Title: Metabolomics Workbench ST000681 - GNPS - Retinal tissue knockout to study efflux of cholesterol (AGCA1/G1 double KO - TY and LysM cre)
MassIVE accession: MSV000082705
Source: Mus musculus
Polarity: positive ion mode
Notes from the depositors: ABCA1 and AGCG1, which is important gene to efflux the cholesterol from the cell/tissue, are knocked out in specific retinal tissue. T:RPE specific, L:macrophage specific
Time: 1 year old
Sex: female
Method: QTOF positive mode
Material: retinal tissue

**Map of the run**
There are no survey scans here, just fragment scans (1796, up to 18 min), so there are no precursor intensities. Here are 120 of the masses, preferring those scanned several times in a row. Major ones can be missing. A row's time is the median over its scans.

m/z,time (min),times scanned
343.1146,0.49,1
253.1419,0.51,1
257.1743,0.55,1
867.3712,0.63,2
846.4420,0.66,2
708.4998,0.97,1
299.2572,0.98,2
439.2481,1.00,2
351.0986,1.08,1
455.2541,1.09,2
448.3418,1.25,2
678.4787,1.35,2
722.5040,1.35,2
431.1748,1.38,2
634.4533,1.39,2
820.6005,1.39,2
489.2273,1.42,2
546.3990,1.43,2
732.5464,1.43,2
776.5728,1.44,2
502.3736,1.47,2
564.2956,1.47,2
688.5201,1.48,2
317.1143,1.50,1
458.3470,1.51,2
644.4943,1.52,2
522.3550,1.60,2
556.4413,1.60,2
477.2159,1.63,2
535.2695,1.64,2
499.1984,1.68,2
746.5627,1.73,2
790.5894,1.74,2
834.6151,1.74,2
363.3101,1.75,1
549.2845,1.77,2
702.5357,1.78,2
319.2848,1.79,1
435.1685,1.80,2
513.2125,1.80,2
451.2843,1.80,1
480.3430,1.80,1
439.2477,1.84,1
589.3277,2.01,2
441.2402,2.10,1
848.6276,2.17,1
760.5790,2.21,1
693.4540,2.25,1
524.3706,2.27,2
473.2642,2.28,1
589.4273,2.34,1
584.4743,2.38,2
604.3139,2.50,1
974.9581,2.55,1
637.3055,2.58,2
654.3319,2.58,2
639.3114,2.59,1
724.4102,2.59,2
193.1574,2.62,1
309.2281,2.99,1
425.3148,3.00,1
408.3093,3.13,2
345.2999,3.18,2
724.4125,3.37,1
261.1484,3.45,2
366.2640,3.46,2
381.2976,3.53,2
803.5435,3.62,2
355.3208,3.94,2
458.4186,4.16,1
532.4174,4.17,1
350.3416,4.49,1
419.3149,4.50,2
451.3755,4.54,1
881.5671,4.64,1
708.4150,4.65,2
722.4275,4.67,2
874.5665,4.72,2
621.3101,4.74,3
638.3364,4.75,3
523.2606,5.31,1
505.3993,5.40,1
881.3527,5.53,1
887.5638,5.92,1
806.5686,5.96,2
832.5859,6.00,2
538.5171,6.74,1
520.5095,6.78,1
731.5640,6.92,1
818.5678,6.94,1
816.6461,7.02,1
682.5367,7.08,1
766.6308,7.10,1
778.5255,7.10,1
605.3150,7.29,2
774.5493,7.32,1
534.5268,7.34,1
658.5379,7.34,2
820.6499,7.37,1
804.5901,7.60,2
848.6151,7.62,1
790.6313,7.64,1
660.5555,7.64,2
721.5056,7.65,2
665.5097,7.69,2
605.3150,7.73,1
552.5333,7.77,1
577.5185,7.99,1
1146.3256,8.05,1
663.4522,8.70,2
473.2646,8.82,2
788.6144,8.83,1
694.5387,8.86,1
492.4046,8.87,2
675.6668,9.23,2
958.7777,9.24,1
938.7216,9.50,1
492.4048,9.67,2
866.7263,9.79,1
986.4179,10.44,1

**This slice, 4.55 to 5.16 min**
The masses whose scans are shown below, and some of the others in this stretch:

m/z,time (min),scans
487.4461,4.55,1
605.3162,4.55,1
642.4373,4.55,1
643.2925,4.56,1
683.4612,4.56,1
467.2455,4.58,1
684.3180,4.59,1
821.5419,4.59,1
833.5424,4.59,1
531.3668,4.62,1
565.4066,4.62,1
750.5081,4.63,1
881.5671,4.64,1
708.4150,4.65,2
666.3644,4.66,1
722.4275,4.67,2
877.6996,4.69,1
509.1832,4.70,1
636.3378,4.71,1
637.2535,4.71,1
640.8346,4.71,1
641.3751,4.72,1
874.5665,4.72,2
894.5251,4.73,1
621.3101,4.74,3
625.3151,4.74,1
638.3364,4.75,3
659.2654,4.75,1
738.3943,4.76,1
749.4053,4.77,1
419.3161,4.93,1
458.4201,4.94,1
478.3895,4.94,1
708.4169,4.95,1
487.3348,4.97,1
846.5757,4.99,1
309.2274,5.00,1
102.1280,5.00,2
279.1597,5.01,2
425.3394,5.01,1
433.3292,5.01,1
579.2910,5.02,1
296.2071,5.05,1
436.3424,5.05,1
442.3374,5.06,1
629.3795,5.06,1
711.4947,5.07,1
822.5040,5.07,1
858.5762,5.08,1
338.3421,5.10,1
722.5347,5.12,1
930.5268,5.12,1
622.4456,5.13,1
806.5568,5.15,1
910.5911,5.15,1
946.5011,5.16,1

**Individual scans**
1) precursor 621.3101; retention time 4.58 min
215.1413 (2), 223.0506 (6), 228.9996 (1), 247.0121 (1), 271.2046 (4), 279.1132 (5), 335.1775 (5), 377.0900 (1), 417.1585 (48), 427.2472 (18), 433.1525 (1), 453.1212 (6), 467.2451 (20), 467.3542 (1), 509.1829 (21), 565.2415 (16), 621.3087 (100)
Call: C33H51O7P2+; most likely C33H50O7P2 as [M+H]+. No structure assigned. (p = 0.89). Likely class: Benzene and substituted derivatives. A better scan would help confirm this.
Peak formulas, by exact mass: m/z 223.0506 C11H12O3P+ | m/z 271.2046 C19H27O+ | m/z 417.1585 C19H31O6P2+ | m/z 453.1212 C21H27O7P2+ | m/z 467.2451 C25H41O4P2+ | m/z 509.1829 C25H35O7P2+ | m/z 621.3087 C33H51O7P2+ precursor
Chance of each structure for C33H50O7P2 [M+H]+: CC(C)(C)c1ccc(OP2OCC3(CO2)COP(=O)(Oc2ccc(C(C)(C)C)cc2C(C)(C)C)OC3)c(C(C)(C)C)c1: 29% | CC(C)(C)c1ccc(OP2(=O)OCC3(CO2)COP(=O)(c2ccc(C(C)(C)C)cc2C(C)(C)C)OC3)c(C(C)(C)C)c1 (in silico): 3% | other: 68%

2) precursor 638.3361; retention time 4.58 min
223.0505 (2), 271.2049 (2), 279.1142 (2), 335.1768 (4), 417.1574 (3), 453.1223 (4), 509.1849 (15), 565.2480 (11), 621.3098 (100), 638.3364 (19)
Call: Appears at about the same time as scan 1, and together they fit one molecule, C33H50O7P2, as [M+H]+ there and [M+NH4]+ here. So this ion is probably C33H54NO7P2+.
Peak formulas, by exact mass: m/z 453.1223 C21H27O7P2+ | m/z 509.1849 C25H35O7P2+ | m/z 565.2480 C29H43O7P2+ loss of C4H11N | m/z 621.3098 C33H51O7P2+ loss of NH3 | m/z 638.3364 C33H54NO7P2+ precursor
Chance of each structure for C33H50O7P2 [M+NH4]+: CC(C)(C)c1ccc(OP2OCC3(CO2)COP(=O)(Oc2ccc(C(C)(C)C)cc2C(C)(C)C)OC3)c(C(C)(C)C)c1: 39% | other: 61%

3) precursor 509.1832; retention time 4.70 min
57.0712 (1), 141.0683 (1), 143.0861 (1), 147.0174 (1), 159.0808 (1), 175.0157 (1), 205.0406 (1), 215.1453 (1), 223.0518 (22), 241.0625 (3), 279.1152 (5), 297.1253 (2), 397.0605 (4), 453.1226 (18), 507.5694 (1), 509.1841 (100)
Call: Reads as metal adduct ion. (p = 0.66)

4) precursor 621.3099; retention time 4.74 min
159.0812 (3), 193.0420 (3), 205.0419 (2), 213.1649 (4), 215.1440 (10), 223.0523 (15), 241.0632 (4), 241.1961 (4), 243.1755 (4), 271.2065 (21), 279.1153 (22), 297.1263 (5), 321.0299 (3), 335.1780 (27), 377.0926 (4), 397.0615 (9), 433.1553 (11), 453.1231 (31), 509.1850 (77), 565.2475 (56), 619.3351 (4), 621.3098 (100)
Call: C33H51O7P2+; most likely C33H50O7P2 as [M+H]+. No structure assigned. (p = 0.96). Likely class: Benzene and substituted derivatives.
Peak formulas, by exact mass: m/z 223.0523 C11H12O3P+ | m/z 271.2065 C19H27O+ | m/z 297.1263 C22H17O+ | m/z 377.0926 C15H23O7P2+ | m/z 397.0615 C17H19O7P2+ | m/z 433.1553 C19H31O7P2+ | m/z 453.1231 C21H27O7P2+ | m/z 509.1850 C25H35O7P2+ | m/z 565.2475 C29H43O7P2+ loss of C4H8 | m/z 621.3098 C33H51O7P2+ precursor

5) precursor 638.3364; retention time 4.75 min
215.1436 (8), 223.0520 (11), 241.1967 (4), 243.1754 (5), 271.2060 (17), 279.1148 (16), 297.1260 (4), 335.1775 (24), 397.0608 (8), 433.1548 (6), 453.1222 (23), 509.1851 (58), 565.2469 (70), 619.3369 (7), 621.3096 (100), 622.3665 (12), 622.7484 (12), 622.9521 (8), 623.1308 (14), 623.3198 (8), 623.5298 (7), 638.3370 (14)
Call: Comes out with scan 1, and the two masses fit one molecule, C33H50O7P2, as [M+H]+ there and [M+NH4]+ here. That would make the ion C33H54NO7P2+.
Peak formulas, by exact mass: m/z 215.1436 C15H19O+ | m/z 223.0520 C11H12O3P+ | m/z 271.2060 C19H27O+ | m/z 279.1148 C15H20O3P+ | m/z 397.0608 C17H19O7P2+ | m/z 433.1548 C19H31O7P2+ | m/z 453.1222 C21H27O7P2+ | m/z 509.1851 C25H35O7P2+ | m/z 565.2469 C29H43O7P2+ loss of C4H11N | m/z 621.3096 C33H51O7P2+ loss of NH3 | m/z 638.3370 C33H54NO7P2+ precursor
Chance of each structure for C33H50O7P2 [M+NH4]+: CC(C)(C)c1ccc(OP2OCC3(CO2)COP(=O)(Oc2ccc(C(C)(C)C)cc2C(C)(C)C)OC3)c(C(C)(C)C)c1: 39% | other: 61%

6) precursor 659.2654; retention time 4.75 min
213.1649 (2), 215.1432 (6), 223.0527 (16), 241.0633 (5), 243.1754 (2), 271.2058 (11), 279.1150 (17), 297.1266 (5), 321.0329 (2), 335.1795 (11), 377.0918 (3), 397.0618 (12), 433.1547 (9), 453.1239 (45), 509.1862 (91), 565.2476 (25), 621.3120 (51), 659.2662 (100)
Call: Appears at about the same time as scan 1, and together they fit one molecule, C33H50O7P2, as [M+H]+ there and [M+K]+ here. The ion is then C33H50KO7P2+.

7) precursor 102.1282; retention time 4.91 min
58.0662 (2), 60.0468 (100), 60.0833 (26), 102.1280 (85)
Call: Tentative composition C6H16N+. Much of the strong signal is not assigned to this ion.

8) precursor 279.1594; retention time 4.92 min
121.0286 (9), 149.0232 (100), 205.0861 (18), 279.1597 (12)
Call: [M+H]+ of C16H22O4; a weak lead is Dibutyl phthalate, CCCCOC(=O)c1ccccc1C(=O)OCCCC or something close to it. (p = 0.52).
Peak formulas, by exact mass: m/z 121.0286 C7H5O2+ | m/z 149.0232 C8H5O3+ | m/z 205.0861 C12H13O3+ loss of C4H10O | m/z 279.1597 C16H23O4+ precursor

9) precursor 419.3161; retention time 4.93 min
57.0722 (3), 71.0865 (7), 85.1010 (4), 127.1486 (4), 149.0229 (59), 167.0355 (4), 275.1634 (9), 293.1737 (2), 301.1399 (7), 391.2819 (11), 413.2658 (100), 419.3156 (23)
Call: Ion formula C26H43O4+; adduct and structure open. Much of the strong signal is not assigned to this ion.

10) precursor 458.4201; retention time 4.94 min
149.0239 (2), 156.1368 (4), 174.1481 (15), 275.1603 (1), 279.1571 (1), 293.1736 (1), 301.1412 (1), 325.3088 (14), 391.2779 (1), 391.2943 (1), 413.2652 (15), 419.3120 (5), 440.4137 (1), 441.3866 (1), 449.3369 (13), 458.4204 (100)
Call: Tentative composition C27H56NO4+.

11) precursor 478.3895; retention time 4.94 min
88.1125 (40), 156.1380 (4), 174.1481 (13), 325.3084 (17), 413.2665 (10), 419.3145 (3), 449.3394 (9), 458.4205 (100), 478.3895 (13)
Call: Tentative composition C29H52NO4+. A better scan would help confirm this. Much of the strong signal is not assigned to this ion.

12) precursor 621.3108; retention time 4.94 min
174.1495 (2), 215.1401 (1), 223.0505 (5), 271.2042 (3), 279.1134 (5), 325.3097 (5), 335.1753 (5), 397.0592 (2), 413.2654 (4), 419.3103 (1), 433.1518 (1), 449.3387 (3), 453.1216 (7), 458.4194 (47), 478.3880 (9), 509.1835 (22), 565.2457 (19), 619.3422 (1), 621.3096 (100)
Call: Tentative composition C33H51O7P2+. (p = 0.66).
Peak formulas, by exact mass: m/z 223.0505 C11H12O3P+ | m/z 271.2042 C19H27O+ | m/z 279.1134 C15H20O3P+ | m/z 325.3097 C21H41O2+ | m/z 449.3387 C31H45O2+ | m/z 453.1216 C21H27O7P2+ | m/z 509.1835 C25H35O7P2+ | m/z 565.2457 C29H43O7P2+ loss of C4H8 | m/z 621.3096 C33H51O7P2+ precursor
Chance of each structure for C33H50O7P2 [M+H]+: CC(C)(C)c1ccc(OP2OCC3(CO2)COP(=O)(Oc2ccc(C(C)(C)C)cc2C(C)(C)C)OC3)c(C(C)(C)C)c1: 10% | CC(C)(C)c1ccc(OP2(=O)CC3(CO2)COP(=O)(Oc2ccc(C(C)(C)C)cc2C(C)(C)C)OC3)c(C(C)(C)C)c1 (in silico): 3% | other: 87%

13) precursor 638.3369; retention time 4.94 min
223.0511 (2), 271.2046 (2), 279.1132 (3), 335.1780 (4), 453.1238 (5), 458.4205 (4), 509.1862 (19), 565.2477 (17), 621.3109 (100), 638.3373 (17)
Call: This mass peaks at the same time as that of scan 1, and the two masses fit one molecule, C33H50O7P2, as [M+H]+ there and [M+NH4]+ here. The ion is then C33H54NO7P2+.
Peak formulas, by exact mass: m/z 453.1238 C21H27O7P2+ | m/z 509.1862 C25H35O7P2+ | m/z 565.2477 C29H43O7P2+ loss of C4H11N | m/z 621.3109 C33H51O7P2+ loss of NH3 | m/z 638.3373 C33H54NO7P2+ precursor
Chance of each structure for C33H50O7P2 [M+NH4]+: CC(C)(C)c1ccc(OP2OCC3(CO2)COP(=O)(Oc2ccc(C(C)(C)C)cc2C(C)(C)C)OC3)c(C(C)(C)C)c1: 39% | other: 61%

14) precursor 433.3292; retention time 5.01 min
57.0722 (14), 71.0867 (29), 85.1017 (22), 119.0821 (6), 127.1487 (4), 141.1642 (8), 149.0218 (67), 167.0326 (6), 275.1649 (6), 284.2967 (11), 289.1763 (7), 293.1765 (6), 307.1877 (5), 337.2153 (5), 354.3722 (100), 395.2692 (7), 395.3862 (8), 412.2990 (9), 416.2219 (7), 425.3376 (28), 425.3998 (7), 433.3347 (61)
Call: Low-mass fragments fit 141.1642 C10H21+, 85.1017 C6H13+.

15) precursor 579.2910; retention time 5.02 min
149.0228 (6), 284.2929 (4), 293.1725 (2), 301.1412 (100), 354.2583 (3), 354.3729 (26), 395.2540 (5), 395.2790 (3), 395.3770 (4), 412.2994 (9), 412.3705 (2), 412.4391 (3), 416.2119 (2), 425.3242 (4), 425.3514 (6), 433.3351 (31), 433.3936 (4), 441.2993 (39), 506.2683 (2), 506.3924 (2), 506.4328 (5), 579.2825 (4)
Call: Ion formula C32H44NaO8+; adduct and structure open. A better scan would help confirm this. (p = 0.96).
Peak formulas, by exact mass: m/z 149.0228 C8H5O3+ | m/z 301.1412 C16H22NaO4+ | m/z 395.2540 C24H36NaO3+

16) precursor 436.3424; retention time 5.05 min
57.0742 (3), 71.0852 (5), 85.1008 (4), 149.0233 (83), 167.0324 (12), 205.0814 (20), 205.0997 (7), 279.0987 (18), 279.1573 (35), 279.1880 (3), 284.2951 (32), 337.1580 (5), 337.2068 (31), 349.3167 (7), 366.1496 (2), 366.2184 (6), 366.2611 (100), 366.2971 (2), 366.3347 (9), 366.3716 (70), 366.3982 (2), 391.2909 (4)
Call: Tentative composition C26H46NO4+.

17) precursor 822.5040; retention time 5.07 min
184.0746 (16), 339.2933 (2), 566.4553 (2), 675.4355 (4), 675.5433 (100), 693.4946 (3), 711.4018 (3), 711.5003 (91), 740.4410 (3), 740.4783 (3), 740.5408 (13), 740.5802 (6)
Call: Tentative composition C48H69N3NaO7+. Another ion of the same compound would help confirm this.

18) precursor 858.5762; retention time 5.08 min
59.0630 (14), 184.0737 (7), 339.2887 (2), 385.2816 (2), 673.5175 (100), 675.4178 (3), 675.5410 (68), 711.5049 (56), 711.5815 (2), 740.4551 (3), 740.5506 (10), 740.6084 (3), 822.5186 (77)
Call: Tentative composition C50H76N5O7+. Another ion of the same compound would help confirm this.

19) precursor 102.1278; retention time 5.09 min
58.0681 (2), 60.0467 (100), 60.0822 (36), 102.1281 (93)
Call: Tentative composition C6H16N+.

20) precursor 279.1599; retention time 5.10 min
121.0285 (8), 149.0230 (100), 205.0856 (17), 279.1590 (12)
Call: [M+H]+ of C16H22O4; a weak lead is Dibutyl phthalate, CCCCOC(=O)c1ccccc1C(=O)OCCCC or something close to it. (p = 0.52).
Peak formulas, by exact mass: m/z 121.0285 C7H5O2+ | m/z 149.0230 C8H5O3+ | m/z 205.0856 C12H13O3+ loss of C4H10O | m/z 279.1590 C16H23O4+ precursor

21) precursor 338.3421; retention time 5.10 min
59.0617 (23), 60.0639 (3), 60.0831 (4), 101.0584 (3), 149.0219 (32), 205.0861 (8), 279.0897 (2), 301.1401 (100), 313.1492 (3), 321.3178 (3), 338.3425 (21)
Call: Tentative composition C22H44NO+. The call may need more than this one scan. Much of the strong signal is not assigned to this ion.

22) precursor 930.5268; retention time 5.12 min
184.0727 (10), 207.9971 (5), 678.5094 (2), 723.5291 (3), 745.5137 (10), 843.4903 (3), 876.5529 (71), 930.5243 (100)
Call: Tentative composition C52H78NNaO10P+. Another ion of the same compound would help confirm this.

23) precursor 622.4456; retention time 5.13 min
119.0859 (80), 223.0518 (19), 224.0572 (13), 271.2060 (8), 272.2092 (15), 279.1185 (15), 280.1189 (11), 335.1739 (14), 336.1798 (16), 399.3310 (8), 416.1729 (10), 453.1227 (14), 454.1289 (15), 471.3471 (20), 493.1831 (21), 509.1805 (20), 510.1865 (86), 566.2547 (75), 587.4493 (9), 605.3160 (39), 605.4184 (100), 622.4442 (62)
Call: Mass differences fit NH3 to 605.4184. Low-mass fragments fit 119.0859 C9H11+.

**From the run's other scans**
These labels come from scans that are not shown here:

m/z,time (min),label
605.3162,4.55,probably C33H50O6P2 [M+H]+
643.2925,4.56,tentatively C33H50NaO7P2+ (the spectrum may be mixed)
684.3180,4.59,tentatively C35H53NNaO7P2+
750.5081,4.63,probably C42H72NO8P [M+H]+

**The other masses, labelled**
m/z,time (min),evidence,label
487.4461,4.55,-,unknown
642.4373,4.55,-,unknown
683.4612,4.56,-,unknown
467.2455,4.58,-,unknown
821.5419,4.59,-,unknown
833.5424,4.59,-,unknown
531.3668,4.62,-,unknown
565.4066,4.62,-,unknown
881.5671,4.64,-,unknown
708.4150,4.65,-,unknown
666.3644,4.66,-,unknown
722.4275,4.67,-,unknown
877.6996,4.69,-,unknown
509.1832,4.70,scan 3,probably a metal adduct ion
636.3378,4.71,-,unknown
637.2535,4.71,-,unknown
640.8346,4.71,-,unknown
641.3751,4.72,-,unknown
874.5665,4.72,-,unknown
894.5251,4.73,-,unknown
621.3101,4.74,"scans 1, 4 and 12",probably C33H50O7P2 [M+H]+
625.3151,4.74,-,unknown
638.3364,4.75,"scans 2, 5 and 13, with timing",probably [M+NH4]+ of the molecule that gives 621.3101 (C33H50O7P2)
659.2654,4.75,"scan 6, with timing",probably [M+K]+ of the molecule that gives 621.3101 (C33H50O7P2)
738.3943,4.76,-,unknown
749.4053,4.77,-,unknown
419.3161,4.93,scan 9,probably C26H43O4+ (the spectrum may be mixed)
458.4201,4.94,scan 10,tentatively C27H56NO4+
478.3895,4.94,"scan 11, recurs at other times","tentatively C29H52NO4+ (the spectrum may be mixed) (perhaps background, or a peak's tail)"
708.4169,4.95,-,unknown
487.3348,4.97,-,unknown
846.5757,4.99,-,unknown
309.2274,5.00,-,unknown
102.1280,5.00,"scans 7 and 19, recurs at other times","tentatively C6H16N+ (the spectrum may be mixed) (perhaps background, or a peak's tail)"
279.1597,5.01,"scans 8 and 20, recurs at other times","tentatively Dibutyl phthalate or an isomer, C16H22O4 [M+H]+, usually a lab contaminant (perhaps background, or a peak's tail)"
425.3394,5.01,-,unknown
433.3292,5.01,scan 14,unknown
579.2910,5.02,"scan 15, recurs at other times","probably C32H44NaO8+ (perhaps background, or a peak's tail)"
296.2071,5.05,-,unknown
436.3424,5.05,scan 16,tentatively C26H46NO4+
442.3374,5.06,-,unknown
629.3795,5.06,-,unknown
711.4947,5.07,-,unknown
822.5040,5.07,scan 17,tentatively C48H69N3NaO7+
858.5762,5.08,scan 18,tentatively C50H76N5O7+
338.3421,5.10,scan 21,tentatively C22H44NO+ (the spectrum may be mixed)
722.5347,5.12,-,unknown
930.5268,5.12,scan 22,tentatively C52H78NNaO10P+
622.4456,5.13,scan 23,unknown
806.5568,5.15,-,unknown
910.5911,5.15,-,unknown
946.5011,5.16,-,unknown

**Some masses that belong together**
- At 4.74 min, 3 masses probably come from one molecule, C33H50O7P2: 621.3101 [M+H]+, 638.3364 [M+NH4]+ and 659.2654 [M+K]+.